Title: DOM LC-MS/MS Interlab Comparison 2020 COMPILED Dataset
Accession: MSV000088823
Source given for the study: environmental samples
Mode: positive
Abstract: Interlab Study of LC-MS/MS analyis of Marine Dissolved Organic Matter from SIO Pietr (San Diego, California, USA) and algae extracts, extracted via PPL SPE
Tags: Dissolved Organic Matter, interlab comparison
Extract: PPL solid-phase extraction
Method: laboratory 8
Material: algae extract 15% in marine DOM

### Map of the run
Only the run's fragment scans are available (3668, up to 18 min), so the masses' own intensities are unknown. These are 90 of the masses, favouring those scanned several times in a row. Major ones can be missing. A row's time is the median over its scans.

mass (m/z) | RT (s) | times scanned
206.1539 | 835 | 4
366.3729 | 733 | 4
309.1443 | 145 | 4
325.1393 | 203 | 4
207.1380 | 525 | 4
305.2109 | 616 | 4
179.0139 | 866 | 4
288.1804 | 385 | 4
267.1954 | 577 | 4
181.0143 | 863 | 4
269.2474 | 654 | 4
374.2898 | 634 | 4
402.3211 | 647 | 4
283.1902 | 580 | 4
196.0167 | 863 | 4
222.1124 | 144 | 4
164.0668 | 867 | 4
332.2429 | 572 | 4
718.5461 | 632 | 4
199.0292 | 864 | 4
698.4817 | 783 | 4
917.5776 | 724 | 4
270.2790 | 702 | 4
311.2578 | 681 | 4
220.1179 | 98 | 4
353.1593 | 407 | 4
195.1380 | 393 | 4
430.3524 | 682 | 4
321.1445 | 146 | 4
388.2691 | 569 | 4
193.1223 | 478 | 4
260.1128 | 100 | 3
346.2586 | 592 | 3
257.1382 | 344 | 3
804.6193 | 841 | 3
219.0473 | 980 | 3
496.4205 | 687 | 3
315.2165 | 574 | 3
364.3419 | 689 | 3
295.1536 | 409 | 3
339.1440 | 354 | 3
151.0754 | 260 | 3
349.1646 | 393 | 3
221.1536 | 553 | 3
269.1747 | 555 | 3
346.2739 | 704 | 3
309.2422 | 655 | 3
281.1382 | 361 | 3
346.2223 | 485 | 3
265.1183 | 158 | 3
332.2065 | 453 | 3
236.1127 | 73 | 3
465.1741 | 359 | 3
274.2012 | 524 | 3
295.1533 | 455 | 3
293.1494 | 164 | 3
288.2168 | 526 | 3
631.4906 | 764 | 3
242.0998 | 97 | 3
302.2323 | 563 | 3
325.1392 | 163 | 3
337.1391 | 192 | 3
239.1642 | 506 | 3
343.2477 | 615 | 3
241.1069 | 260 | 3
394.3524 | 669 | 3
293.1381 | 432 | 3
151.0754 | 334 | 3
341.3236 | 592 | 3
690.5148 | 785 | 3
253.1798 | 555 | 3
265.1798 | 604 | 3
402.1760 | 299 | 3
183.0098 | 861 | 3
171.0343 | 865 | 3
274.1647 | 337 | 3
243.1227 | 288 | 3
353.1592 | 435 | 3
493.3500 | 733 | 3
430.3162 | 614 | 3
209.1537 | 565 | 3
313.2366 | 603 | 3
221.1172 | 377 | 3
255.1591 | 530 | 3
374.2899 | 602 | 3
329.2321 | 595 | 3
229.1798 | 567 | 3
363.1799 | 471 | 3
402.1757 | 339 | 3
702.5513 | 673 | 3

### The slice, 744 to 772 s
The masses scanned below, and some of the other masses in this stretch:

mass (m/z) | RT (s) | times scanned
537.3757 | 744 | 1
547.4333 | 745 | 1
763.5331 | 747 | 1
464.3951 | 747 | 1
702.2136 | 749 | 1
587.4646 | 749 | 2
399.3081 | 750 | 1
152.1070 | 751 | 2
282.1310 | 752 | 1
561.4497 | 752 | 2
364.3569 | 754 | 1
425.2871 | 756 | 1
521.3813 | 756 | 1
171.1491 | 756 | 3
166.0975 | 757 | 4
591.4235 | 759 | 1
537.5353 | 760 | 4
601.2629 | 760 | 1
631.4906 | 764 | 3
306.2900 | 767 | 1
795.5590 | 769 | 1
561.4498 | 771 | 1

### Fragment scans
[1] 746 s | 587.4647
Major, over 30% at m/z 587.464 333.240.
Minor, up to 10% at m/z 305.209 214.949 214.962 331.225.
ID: Tentative composition C35H64NaO5+.
Assigned peaks:
587.464 = C35H64NaO5+ (precursor)
333.240 = C19H34NaO3+
305.209 = C17H30NaO3+

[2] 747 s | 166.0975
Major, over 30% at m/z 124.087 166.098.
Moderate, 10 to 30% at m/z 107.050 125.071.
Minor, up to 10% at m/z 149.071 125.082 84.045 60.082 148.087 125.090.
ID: Likely formula C8H11N3O ([M+H]+, ion C8H12N3O+). (p = 0.87).
Ranked candidates for C8H11N3O [M+H]+:
N-(2,5-dimethylpyrimidin-4-yl)acetamide, CC(=O)Nc1nc(C)ncc1C (in silico) 9%
CC(=O)Nc1cnc(C)nc1C (in silico) 4%
CC(=O)Nc1nc(C)cnc1C (in silico) 4%
not listed 83%
Assigned peaks:
166.098 = C8H12N3O+ (precursor)
149.071 = C8H9N2O+ (loss of NH3)
148.087 = C8H10N3+ (loss of H2O)
125.071 = C6H9N2O+ (loss of C2H3N)
124.087 = C6H10N3+ (loss of C2H2O)
107.050 = C7H7O+ (loss of CH5N3)
84.045 = C4H6NO+ (loss of C4H6N2)

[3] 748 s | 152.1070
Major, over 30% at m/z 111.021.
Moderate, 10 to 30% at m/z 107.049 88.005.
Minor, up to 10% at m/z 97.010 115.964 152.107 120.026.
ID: Tentative composition C9H14NO+. Much of the strong signal is not assigned to this ion.

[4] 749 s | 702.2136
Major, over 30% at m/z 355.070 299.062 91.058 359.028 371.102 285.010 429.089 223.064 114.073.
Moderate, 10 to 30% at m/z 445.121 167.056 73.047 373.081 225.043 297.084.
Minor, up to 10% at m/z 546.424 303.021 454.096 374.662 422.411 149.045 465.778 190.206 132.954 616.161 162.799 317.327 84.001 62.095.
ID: Likely siloxane background ion. (p = 0.95)

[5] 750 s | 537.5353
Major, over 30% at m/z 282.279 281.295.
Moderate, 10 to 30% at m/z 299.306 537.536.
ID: Likely N-[2-(hexadecanoylamino)ethyl]hexadecanamide, CCCCCCCCCCCCCCCC(=O)NCCNC(=O)CCCCCCCCCCCCCCC or a close isomer (C34H68N2O2, [M+H]+). (p = 0.73). Likely class: Fatty Acyls.
Assigned peaks:
537.536 = C34H69N2O2+ (precursor)
299.306 = C18H39N2O+
282.279 = C18H36NO+
281.295 = C18H37N2+

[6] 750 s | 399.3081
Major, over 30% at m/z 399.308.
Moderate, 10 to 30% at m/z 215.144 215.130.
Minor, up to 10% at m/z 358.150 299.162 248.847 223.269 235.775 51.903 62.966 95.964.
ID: Ion formula C21H44NaO5+; adduct and structure open. This ion alone may not settle the call.

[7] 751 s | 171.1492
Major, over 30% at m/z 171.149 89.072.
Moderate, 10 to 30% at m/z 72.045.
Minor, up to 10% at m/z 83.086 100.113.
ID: Likely formula C9H18N2O ([M+H]+, ion C9H19N2O+). (p = 0.90).
Ranked candidates for C9H18N2O [M+H]+:
3-Cyclohexyl-1,1-dimethylurea, CN(C)C(=O)NC1CCCCC1 28%
not listed 72%
Assigned peaks:
171.149 = C9H19N2O+ (precursor)
100.113 = C6H14N+ (loss of C3H5NO)
89.072 = C3H9N2O+ (loss of C6H10)
83.086 = C6H11+ (loss of C3H8N2O)
72.045 = C3H6NO+ (loss of C6H13N)

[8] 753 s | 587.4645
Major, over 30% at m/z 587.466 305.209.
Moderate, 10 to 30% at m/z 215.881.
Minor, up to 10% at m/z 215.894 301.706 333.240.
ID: Tentative composition C35H64NaO5+.
Assigned peaks:
587.466 = C35H64NaO5+ (precursor)
305.209 = C17H30NaO3+

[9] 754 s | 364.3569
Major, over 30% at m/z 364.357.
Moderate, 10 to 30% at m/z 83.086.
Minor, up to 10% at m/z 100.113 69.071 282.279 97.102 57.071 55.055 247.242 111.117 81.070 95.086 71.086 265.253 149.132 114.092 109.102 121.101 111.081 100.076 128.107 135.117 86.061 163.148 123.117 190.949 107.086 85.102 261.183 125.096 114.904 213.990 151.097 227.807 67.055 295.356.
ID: Likely formula C24H45NO ([M+H]+, ion C24H46NO+). (p = 0.71).
Assigned peaks:
364.357 = C24H46NO+ (precursor)
282.279 = C18H36NO+ (loss of C6H10)
265.253 = C18H33O+ (loss of C6H13N)
247.242 = C18H31+
163.148 = C12H19+
149.132 = C11H17+
135.117 = C10H15+
128.107 = C7H14NO+
125.096 = C8H13O+
123.117 = C9H15+
121.101 = C9H13+
114.092 = C6H12NO+
111.117 = C8H15+
111.081 = C7H11O+
109.102 = C8H13+
107.086 = C8H11+
100.113 = C6H14N+
100.076 = C5H10NO+
97.102 = C7H13+
95.086 = C7H11+
86.061 = C4H8NO+
85.102 = C6H13+
83.086 = C6H11+
81.070 = C6H9+
71.086 = C5H11+
69.071 = C5H9+
67.055 = C5H7+
57.071 = C4H9+
55.055 = C4H7+

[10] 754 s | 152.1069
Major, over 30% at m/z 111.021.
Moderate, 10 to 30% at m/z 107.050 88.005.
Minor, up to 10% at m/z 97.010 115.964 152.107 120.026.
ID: Tentative composition C9H14NO+. Much of the strong signal is not assigned to this ion.

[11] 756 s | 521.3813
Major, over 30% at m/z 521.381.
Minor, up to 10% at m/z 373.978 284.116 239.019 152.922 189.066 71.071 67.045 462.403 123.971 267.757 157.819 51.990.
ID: Tentative composition C29H54NaO6+. This ion alone may not settle the call.

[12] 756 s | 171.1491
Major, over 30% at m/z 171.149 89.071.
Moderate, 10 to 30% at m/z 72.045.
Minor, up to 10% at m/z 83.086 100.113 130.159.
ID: Likely formula C9H18N2O ([M+H]+, ion C9H19N2O+). (p = 0.90).
Ranked candidates for C9H18N2O [M+H]+:
3-Cyclohexyl-1,1-dimethylurea, CN(C)C(=O)NC1CCCCC1 28%
not listed 72%
Assigned peaks:
171.149 = C9H19N2O+ (precursor)
100.113 = C6H14N+ (loss of C3H5NO)
89.071 = C3H9N2O+ (loss of C6H10)
83.086 = C6H11+ (loss of C3H8N2O)
72.045 = C3H6NO+ (loss of C6H13N)

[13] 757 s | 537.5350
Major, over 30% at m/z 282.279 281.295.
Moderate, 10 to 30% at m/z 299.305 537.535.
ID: Likely N-[2-(hexadecanoylamino)ethyl]hexadecanamide, CCCCCCCCCCCCCCCC(=O)NCCNC(=O)CCCCCCCCCCCCCCC or a close isomer (C34H68N2O2, [M+H]+). (p = 0.73). Likely class: Fatty Acyls.
Assigned peaks:
537.535 = C34H69N2O2+ (precursor)
299.305 = C18H39N2O+
282.279 = C18H36NO+
281.295 = C18H37N2+

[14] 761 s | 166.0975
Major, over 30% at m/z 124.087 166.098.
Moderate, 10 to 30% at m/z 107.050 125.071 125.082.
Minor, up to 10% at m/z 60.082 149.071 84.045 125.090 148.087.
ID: Likely formula C8H11N3O ([M+H]+, ion C8H12N3O+). (p = 0.87).
Ranked candidates for C8H11N3O [M+H]+:
N-(2,5-dimethylpyrimidin-4-yl)acetamide, CC(=O)Nc1nc(C)ncc1C (in silico) 9%
CC(=O)Nc1cnc(C)nc1C (in silico) 4%
CC(=O)Nc1nc(C)cnc1C (in silico) 4%
not listed 83%
Assigned peaks:
166.098 = C8H12N3O+ (precursor)
149.071 = C8H9N2O+ (loss of NH3)
125.071 = C6H9N2O+ (loss of C2H3N)
124.087 = C6H10N3+ (loss of C2H2O)
107.050 = C7H7O+ (loss of CH5N3)
84.045 = C4H6NO+ (loss of C4H6N2)

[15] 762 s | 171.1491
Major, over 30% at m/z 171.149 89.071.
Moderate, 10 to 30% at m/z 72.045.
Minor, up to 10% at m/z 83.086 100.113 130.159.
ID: Likely formula C9H18N2O ([M+H]+, ion C9H19N2O+). (p = 0.90).
Ranked candidates for C9H18N2O [M+H]+:
3-Cyclohexyl-1,1-dimethylurea, CN(C)C(=O)NC1CCCCC1 28%
not listed 72%
Assigned peaks:
171.149 = C9H19N2O+ (precursor)
100.113 = C6H14N+ (loss of C3H5NO)
89.071 = C3H9N2O+ (loss of C6H10)
83.086 = C6H11+ (loss of C3H8N2O)
72.045 = C3H6NO+ (loss of C6H13N)

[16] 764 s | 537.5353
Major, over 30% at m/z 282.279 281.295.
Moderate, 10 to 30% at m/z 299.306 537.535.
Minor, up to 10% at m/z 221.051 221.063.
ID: Likely N-[2-(hexadecanoylamino)ethyl]hexadecanamide, CCCCCCCCCCCCCCCC(=O)NCCNC(=O)CCCCCCCCCCCCCCC or a close isomer (C34H68N2O2, [M+H]+). (p = 0.72). Likely class: Fatty Acyls.
Assigned peaks:
537.535 = C34H69N2O2+ (precursor)
299.306 = C18H39N2O+
282.279 = C18H36NO+
281.295 = C18H37N2+

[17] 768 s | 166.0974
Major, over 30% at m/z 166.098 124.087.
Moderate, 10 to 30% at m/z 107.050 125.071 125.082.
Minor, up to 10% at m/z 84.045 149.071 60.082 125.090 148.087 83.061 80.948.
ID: Likely formula C8H11N3O ([M+H]+, ion C8H12N3O+). (p = 0.87).
Ranked candidates for C8H11N3O [M+H]+:
N-(2,5-dimethylpyrimidin-4-yl)acetamide, CC(=O)Nc1nc(C)ncc1C (in silico) 9%
CC(=O)Nc1cnc(C)nc1C (in silico) 4%
CC(=O)Nc1nc(C)cnc1C (in silico) 4%
not listed 83%
Assigned peaks:
166.098 = C8H12N3O+ (precursor)
149.071 = C8H9N2O+ (loss of NH3)
125.071 = C6H9N2O+ (loss of C2H3N)
124.087 = C6H10N3+ (loss of C2H2O)
107.050 = C7H7O+ (loss of CH5N3)
84.045 = C4H6NO+ (loss of C4H6N2)

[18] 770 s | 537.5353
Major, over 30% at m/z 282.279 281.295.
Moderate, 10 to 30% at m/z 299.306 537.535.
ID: Likely N-[2-(hexadecanoylamino)ethyl]hexadecanamide, CCCCCCCCCCCCCCCC(=O)NCCNC(=O)CCCCCCCCCCCCCCC or a close isomer (C34H68N2O2, [M+H]+). (p = 0.73). Likely class: Fatty Acyls.
Assigned peaks:
537.535 = C34H69N2O2+ (precursor)
299.306 = C18H39N2O+
282.279 = C18H36NO+
281.295 = C18H37N2+

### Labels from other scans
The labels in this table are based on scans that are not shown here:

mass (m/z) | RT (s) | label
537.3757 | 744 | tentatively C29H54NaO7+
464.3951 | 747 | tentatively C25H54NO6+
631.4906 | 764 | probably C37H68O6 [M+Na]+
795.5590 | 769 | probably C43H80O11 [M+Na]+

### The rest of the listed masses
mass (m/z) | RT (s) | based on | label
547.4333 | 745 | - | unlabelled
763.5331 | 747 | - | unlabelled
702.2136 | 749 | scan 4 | probably a siloxane background ion
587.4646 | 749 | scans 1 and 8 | tentatively C35H64NaO5+
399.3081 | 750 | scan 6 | probably C21H44NaO5+
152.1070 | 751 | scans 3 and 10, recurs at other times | tentatively C9H14NO+ (the spectrum may be mixed) (perhaps background, or a peak's tail)
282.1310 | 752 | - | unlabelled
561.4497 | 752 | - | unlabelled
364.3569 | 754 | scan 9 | probably C24H45NO [M+H]+
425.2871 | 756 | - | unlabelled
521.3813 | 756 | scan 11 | tentatively C29H54NaO6+
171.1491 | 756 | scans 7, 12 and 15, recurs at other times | probably C9H18N2O [M+H]+ (perhaps background, or a peak's tail)
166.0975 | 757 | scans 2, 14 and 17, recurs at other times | probably C8H11N3O [M+H]+ (perhaps background, or a peak's tail)
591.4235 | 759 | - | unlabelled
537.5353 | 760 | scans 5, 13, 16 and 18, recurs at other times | likely N-[2-(hexadecanoylamino)ethyl]hexadecanamide or an isomer, C34H68N2O2 [M+H]+, usually a lab contaminant (perhaps background, or a peak's tail)
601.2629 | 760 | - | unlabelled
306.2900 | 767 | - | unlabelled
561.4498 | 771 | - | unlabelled